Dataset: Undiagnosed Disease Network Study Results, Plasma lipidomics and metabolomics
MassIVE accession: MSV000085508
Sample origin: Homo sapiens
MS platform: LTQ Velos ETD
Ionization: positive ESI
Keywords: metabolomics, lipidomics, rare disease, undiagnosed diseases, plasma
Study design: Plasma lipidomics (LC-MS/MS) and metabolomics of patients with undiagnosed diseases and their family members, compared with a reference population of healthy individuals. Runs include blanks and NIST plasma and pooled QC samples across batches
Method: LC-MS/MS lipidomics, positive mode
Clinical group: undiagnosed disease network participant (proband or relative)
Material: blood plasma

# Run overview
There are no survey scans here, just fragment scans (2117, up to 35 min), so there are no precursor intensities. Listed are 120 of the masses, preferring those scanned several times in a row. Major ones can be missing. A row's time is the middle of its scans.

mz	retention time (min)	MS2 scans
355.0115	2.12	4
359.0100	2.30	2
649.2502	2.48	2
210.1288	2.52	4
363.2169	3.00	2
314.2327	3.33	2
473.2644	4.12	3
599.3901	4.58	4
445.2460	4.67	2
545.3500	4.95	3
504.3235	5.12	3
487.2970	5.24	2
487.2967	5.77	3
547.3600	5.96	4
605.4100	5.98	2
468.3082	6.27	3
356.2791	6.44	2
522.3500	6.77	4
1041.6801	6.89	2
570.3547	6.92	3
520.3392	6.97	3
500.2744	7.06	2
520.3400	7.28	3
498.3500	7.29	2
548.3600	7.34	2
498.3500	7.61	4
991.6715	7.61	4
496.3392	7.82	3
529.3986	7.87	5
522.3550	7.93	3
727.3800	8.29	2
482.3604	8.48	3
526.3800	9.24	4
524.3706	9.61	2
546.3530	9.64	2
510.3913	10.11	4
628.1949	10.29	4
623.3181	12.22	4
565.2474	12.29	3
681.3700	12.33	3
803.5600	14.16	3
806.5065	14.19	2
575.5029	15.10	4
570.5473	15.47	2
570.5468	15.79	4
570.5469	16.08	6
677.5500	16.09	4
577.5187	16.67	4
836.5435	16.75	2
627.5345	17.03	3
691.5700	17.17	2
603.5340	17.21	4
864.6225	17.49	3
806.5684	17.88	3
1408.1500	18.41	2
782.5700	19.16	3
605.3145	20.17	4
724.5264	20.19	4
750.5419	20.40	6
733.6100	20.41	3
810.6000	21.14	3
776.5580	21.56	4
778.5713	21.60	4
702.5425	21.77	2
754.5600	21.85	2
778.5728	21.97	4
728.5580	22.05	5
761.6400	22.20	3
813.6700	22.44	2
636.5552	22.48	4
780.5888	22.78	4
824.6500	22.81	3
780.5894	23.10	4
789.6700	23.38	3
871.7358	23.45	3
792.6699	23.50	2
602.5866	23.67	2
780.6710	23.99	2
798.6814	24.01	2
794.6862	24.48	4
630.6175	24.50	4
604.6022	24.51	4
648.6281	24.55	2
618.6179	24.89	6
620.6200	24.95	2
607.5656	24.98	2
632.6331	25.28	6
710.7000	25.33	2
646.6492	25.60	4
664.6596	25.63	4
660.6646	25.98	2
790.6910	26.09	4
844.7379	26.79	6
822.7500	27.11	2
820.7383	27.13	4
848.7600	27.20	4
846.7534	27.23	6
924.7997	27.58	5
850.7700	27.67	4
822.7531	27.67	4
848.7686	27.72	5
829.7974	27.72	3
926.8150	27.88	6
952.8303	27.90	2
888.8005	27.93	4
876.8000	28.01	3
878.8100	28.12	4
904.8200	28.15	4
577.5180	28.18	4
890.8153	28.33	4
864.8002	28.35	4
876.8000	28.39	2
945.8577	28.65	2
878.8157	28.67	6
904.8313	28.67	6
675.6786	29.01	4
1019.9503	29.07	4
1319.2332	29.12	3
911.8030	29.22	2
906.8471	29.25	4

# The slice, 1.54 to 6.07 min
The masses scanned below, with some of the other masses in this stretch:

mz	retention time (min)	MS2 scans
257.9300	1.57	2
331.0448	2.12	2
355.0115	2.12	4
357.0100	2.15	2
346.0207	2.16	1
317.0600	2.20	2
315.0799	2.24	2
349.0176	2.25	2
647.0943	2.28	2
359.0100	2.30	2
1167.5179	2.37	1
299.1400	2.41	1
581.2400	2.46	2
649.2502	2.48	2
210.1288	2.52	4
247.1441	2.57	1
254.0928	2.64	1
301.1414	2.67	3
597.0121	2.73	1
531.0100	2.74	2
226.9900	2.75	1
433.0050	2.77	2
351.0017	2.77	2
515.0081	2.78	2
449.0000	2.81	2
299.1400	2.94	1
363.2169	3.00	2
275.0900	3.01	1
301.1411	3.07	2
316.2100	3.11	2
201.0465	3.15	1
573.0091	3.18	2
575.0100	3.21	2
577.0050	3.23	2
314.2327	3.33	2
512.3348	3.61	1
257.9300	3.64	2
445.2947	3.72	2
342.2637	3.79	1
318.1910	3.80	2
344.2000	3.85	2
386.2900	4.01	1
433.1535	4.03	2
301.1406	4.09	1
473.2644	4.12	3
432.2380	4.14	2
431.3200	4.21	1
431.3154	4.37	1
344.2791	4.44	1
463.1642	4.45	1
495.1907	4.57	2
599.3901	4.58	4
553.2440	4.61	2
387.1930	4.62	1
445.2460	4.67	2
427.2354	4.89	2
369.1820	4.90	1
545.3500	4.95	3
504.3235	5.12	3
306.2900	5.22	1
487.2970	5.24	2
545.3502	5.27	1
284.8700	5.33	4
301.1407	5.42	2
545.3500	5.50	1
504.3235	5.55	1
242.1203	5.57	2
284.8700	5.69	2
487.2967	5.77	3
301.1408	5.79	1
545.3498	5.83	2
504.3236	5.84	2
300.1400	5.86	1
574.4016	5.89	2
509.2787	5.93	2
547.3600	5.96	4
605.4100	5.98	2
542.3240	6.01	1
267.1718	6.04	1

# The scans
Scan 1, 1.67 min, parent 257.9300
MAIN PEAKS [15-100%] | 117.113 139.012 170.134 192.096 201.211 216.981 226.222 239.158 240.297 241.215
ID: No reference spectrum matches. No confident formula.

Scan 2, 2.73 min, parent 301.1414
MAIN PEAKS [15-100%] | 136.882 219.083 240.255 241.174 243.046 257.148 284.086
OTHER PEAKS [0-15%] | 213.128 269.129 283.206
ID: The ion is C16H22NaO4+. This ion alone may not settle the call. Some main peaks are unassigned, so the spectrum may be mixed.

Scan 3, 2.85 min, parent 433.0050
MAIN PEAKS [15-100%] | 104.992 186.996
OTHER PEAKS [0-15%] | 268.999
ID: Probably not a sample metabolite as such: salt cluster ion, C10H15O10Na6+. (p = 0.87)

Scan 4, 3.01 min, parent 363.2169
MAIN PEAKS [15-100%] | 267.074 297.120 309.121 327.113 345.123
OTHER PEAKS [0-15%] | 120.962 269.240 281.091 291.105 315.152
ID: The ion is C21H31O5+. A better scan would help confirm this. Some main peaks are unassigned, so the spectrum may be mixed.

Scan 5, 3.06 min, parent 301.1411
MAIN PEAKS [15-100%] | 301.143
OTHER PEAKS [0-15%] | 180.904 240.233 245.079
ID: Best ion formula, uncertain: C16H22NaO4+.

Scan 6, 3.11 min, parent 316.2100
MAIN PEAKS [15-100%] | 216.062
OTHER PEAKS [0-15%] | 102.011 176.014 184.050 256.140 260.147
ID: The ion is C16H30NO5+. A better scan would help confirm this. Some main peaks are unassigned, so the spectrum may be mixed.

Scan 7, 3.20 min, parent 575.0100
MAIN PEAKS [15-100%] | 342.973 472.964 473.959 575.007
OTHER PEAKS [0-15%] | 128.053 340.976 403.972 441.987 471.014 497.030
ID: Likely inorganic or metal-containing ion. (p = 0.65)

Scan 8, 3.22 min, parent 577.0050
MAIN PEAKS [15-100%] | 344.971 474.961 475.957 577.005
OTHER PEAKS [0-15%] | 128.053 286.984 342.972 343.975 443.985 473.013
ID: Likely inorganic or metal-containing ion. (p = 0.65)

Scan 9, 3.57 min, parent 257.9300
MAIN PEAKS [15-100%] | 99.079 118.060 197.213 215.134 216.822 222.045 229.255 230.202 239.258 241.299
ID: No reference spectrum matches. No confident formula.

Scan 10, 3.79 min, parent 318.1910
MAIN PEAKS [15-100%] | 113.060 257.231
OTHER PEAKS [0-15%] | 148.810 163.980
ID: Ion C15H28NO6+, likely [M+NH4]+ of C15H24O6; structure open. A better scan would help confirm this. (p = 0.87)

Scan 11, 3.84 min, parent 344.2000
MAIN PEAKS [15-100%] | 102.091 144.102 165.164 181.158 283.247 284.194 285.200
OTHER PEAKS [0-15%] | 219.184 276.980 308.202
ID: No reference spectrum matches. No confident formula. Small ions: 165.164 C12H21+, 144.102 C7H14NO2+, 102.091 C5H12NO+.

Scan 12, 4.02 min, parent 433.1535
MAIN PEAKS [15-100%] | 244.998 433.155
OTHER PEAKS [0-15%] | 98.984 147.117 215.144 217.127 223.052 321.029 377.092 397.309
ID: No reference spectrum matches. No confident formula. Mass differences fit C4H8 to 377.092. Small ions: 147.117 C11H15+.

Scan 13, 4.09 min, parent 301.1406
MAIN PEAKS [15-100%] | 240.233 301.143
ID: The ion is C16H22NaO4+. This ion alone may not settle the call.

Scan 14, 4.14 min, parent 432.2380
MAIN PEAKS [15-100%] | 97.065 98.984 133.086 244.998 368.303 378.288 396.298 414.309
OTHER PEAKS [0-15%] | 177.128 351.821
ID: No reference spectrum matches. No confident formula. Small ions: 133.086 C6H13O3+, 97.065 C6H9O+.

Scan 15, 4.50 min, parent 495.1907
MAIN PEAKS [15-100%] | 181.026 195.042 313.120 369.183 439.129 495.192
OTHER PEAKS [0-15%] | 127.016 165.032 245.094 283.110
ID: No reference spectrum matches. Tentative formulas, best first: C21H37O9P2+, score 0.79. The first would be C21H36O9P2 as [M+H]+. Mass differences fit C4H8 to 439.129.

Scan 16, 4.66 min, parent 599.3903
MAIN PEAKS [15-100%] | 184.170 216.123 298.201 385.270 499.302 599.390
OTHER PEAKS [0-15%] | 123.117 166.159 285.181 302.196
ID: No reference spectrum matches. Tentative formulas, best first: C31H55N2O9+, score 0.18. Small ions: 166.159 C11H20N+, 123.117 C9H15+.

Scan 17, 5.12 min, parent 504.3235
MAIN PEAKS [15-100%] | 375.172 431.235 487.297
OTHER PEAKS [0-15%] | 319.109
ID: Assigned product ions: 487.297 C29H44O4P+, 431.235 C25H36O4P+, 375.172 C21H28O4P+, 319.109 C17H20O4P+. Best ion formula, uncertain: C29H47NO4P+. (p = 0.59).
Structure candidates for C29H43O4P [M+NH4]+, most likely first:
  47% CC(C)(C)c1cc2c(c(C(C)(C)C)c1)OP(=O)(O)Oc1c(cc(C(C)(C)C)cc1C(C)(C)C)C2
  53% not listed

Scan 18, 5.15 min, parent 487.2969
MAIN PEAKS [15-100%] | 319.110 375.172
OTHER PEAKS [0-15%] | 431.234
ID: [M+H]+ of C29H43O4P; best candidate, uncertain: CC(C)(C)c1cc2c(c(C(C)(C)C)c1)OP(=O)(O)Oc1c(cc(C(C)(C)C)cc1C(C)(C)C)C2. (p = 0.54). Class: Organic phosphoric acids and derivatives.
Structure candidates for C29H43O4P [M+H]+, most likely first:
  54% CC(C)(C)c1cc2c(c(C(C)(C)C)c1)OP(=O)(O)Oc1c(cc(C(C)(C)C)cc1C(C)(C)C)C2
  4% CC(C)(C)c1ccc2c(C(C)(C)C)c1Cc1c(C(C)(C)C)ccc(c1C(C)(C)C)OP(=O)(O)O2
  4% COP1(=O)Oc2c(cc(C(C)(C)C)cc2C(C)(C)C)-c2cc(C(C)(C)C)cc(C(C)(C)C)c2O1
  4% CC(C)(C)c1cc2c(c(C(C)(C)C)c1)Cc1c(cc(C(C)(C)C)cc1C(C)(C)C)OP(=O)(O)O2
  34% not listed

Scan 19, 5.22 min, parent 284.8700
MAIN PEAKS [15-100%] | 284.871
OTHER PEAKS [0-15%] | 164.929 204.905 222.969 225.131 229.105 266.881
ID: Likely inorganic or metal-containing ion. (p = 0.80)

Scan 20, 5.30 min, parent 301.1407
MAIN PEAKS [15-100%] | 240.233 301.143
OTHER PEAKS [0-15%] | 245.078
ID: Best ion formula, uncertain: C16H22NaO4+. This ion alone may not settle the call.

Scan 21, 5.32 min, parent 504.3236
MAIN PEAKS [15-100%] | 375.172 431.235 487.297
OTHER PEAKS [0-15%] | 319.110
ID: Best ion formula, uncertain: C29H47NO4P+. (p = 0.59).
Structure candidates for C29H43O4P [M+NH4]+, most likely first:
  47% CC(C)(C)c1cc2c(c(C(C)(C)C)c1)OP(=O)(O)Oc1c(cc(C(C)(C)C)cc1C(C)(C)C)C2
  53% not listed

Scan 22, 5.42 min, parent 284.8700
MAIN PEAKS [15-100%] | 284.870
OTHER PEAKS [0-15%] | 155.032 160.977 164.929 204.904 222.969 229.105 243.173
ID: Likely inorganic or metal-containing ion. (p = 0.65)

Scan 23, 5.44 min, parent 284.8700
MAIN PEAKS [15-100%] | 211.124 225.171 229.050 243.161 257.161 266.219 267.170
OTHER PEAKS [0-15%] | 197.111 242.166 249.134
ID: Likely inorganic or metal-containing ion. A better scan would help confirm this. (p = 0.78)

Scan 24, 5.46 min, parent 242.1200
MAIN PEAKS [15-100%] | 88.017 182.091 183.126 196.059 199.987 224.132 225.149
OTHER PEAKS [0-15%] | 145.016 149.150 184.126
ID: Best ion formula, uncertain: C12H20NO2S+. A better scan would help confirm this. Some main peaks are unassigned, so the spectrum may be mixed.

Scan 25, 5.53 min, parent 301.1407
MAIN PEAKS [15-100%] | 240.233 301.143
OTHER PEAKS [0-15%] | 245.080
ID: The ion is C16H22NaO4+. This ion alone may not settle the call.

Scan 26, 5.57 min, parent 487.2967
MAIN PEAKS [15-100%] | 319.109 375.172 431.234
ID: Fragments: 431.234 C25H36O4P+, 375.172 C21H28O4P+, 319.109 C17H20O4P+. [M+H]+ of C29H43O4P; best candidate, uncertain: CC(C)(C)c1cc2c(c(C(C)(C)C)c1)OP(=O)(O)Oc1c(cc(C(C)(C)C)cc1C(C)(C)C)C2. (p = 0.52).
Structure candidates for C29H43O4P [M+H]+, most likely first:
  52% CC(C)(C)c1cc2c(c(C(C)(C)C)c1)OP(=O)(O)Oc1c(cc(C(C)(C)C)cc1C(C)(C)C)C2
  4% CC(C)(C)c1ccc2c(C(C)(C)C)c1Cc1c(C(C)(C)C)ccc(c1C(C)(C)C)OP(=O)(O)O2
  4% COP1(=O)Oc2c(cc(C(C)(C)C)cc2C(C)(C)C)-c2cc(C(C)(C)C)cc(C(C)(C)C)c2O1
  4% CC(C)(C)c1cc2c(c(C(C)(C)C)c1)Cc1c(cc(C(C)(C)C)cc1C(C)(C)C)OP(=O)(O)O2
  36% not listed

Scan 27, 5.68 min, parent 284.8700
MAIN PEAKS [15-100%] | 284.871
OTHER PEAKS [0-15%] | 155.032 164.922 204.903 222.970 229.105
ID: Likely inorganic or metal-containing ion. (p = 0.80)

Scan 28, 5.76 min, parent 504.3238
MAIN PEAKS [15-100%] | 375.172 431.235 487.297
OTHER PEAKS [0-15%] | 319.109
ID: Appears at about the same time as scan 26, and the two masses fit one molecule, C29H43O4P, as [M+H]+ there and [M+NH4]+ here. That would make the ion C29H47NO4P+.
Structure candidates for C29H43O4P [M+NH4]+, most likely first:
  47% CC(C)(C)c1cc2c(c(C(C)(C)C)c1)OP(=O)(O)Oc1c(cc(C(C)(C)C)cc1C(C)(C)C)C2
  53% not listed

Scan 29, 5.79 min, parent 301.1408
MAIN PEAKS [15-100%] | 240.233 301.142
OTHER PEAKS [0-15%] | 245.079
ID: The ion is C16H22NaO4+. This ion alone may not settle the call.

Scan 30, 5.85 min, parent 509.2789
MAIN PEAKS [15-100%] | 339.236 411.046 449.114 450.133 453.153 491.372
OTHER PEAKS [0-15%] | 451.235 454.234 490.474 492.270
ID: Best ion formula, uncertain: C29H43NaO4P+. This ion alone may not settle the call. Some main peaks are unassigned, so the spectrum may be mixed.

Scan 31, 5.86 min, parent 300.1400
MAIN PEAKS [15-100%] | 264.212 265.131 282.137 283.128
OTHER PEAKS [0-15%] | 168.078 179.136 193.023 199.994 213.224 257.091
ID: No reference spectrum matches. No confident formula.

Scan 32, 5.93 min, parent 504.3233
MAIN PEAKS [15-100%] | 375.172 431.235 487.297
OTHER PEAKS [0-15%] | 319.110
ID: This mass peaks at the same time as that of scan 26, and the two masses fit one molecule, C29H43O4P, as [M+H]+ there and [M+NH4]+ here. The ion is then C29H47NO4P+.
Structure candidates for C29H43O4P [M+NH4]+, most likely first:
  47% CC(C)(C)c1cc2c(c(C(C)(C)C)c1)OP(=O)(O)Oc1c(cc(C(C)(C)C)cc1C(C)(C)C)C2
  53% not listed

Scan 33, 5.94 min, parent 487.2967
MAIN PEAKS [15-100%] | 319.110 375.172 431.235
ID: [M+H]+ of C29H43O4P; best candidate, uncertain: CC(C)(C)c1cc2c(c(C(C)(C)C)c1)OP(=O)(O)Oc1c(cc(C(C)(C)C)cc1C(C)(C)C)C2. (p = 0.54).
Structure candidates for C29H43O4P [M+H]+, most likely first:
  54% CC(C)(C)c1cc2c(c(C(C)(C)C)c1)OP(=O)(O)Oc1c(cc(C(C)(C)C)cc1C(C)(C)C)C2
  4% CC(C)(C)c1ccc2c(C(C)(C)C)c1Cc1c(C(C)(C)C)ccc(c1C(C)(C)C)OP(=O)(O)O2
  4% COP1(=O)Oc2c(cc(C(C)(C)C)cc2C(C)(C)C)-c2cc(C(C)(C)C)cc(C(C)(C)C)c2O1
  4% CC(C)(C)c1cc2c(c(C(C)(C)C)c1)Cc1c(cc(C(C)(C)C)cc1C(C)(C)C)OP(=O)(O)O2
  34% not listed

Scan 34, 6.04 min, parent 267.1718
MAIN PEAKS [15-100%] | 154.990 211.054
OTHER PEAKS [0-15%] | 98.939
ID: Best ion formula, uncertain: C12H28O4P+. Some main peaks are unassigned, so the spectrum may be mixed.

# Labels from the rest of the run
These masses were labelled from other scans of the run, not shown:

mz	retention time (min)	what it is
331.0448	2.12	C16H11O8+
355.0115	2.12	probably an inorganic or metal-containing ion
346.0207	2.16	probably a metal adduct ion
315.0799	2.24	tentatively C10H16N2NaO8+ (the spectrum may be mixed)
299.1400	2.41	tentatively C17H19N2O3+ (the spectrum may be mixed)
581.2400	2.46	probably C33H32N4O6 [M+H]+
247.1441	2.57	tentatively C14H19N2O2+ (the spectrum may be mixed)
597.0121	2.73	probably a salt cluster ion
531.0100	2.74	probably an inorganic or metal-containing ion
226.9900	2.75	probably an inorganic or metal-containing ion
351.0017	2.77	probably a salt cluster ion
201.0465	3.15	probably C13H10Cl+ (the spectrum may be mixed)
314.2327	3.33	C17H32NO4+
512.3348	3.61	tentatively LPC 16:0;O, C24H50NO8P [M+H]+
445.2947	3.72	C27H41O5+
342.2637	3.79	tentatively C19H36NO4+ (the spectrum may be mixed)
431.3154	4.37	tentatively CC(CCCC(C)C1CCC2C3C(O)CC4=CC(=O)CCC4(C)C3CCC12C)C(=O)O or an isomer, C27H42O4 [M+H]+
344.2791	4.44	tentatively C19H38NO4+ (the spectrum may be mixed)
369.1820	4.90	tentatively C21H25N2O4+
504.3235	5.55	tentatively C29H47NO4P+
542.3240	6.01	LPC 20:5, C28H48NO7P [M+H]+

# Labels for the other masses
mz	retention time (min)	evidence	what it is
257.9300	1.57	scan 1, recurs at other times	unlabelled (perhaps background, or a peak's tail)
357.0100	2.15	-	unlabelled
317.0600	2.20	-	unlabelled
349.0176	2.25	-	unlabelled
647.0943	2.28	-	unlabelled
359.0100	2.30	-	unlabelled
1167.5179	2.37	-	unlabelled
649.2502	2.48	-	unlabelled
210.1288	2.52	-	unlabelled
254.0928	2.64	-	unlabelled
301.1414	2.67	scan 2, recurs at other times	probably C16H22NaO4+ (the spectrum may be mixed) (perhaps background, or a peak's tail)
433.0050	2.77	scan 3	probably a salt cluster ion
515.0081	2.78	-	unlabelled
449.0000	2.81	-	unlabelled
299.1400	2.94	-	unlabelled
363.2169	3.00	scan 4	probably C21H31O5+ (the spectrum may be mixed)
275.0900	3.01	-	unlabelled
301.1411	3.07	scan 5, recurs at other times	tentatively C16H22NaO4+ (perhaps background, or a peak's tail)
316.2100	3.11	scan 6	probably C16H30NO5+ (the spectrum may be mixed)
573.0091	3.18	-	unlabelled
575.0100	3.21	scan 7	probably an inorganic or metal-containing ion
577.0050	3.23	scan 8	probably an inorganic or metal-containing ion
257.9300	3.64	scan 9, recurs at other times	unlabelled (perhaps background, or a peak's tail)
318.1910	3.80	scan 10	probably C15H24O6 [M+NH4]+
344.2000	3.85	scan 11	unlabelled
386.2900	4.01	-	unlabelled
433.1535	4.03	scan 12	unlabelled
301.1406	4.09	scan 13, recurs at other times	probably C16H22NaO4+ (perhaps background, or a peak's tail)
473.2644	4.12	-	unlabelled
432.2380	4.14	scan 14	unlabelled
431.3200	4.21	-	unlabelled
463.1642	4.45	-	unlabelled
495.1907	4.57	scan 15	unlabelled
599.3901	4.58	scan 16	unlabelled
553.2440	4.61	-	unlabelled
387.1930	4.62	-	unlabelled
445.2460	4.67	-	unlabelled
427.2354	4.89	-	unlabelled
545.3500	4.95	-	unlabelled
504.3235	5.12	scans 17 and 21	tentatively C29H47NO4P+
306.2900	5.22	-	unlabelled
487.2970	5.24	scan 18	tentatively CC(C)(C)c1cc2c(c(C(C)(C)C)c1)OP(=O)(O)Oc1c(cc(C(C)(C)C)cc1C(C)(C)C)C2, C29H43O4P [M+H]+, usually a lab contaminant
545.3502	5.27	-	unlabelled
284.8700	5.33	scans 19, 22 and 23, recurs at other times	probably an inorganic or metal-containing ion (perhaps background, or a peak's tail)
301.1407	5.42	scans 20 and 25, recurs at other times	tentatively C16H22NaO4+ (perhaps background, or a peak's tail)
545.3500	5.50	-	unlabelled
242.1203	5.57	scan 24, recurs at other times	tentatively C12H20NO2S+ (the spectrum may be mixed) (perhaps background, or a peak's tail)
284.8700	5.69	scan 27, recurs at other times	probably an inorganic or metal-containing ion (perhaps background, or a peak's tail)
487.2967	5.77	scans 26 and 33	tentatively CC(C)(C)c1cc2c(c(C(C)(C)C)c1)OP(=O)(O)Oc1c(cc(C(C)(C)C)cc1C(C)(C)C)C2, C29H43O4P [M+H]+, usually a lab contaminant
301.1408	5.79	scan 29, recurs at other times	probably C16H22NaO4+ (perhaps background, or a peak's tail)
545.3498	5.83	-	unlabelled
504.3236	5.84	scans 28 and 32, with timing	probably [M+NH4]+ of the molecule that gives 487.2967 (C29H43O4P), usually a lab contaminant
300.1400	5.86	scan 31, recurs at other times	unlabelled (perhaps background, or a peak's tail)
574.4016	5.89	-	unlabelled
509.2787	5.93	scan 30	tentatively C29H43NaO4P+ (the spectrum may be mixed)
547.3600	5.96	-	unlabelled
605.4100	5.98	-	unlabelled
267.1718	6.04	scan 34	tentatively C12H28O4P+ (the spectrum may be mixed)

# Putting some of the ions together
- At 5.77 min, 2 masses probably come from one molecule, tentatively CC(C)(C)c1cc2c(c(C(C)(C)C)c1)OP(=O)(O)Oc1c(cc(C(C)(C)C)cc1C(C)(C)C)C2 (C29H43O4P), usually a lab contaminant: 487.2967 [M+H]+ and 504.3236 [M+NH4]+.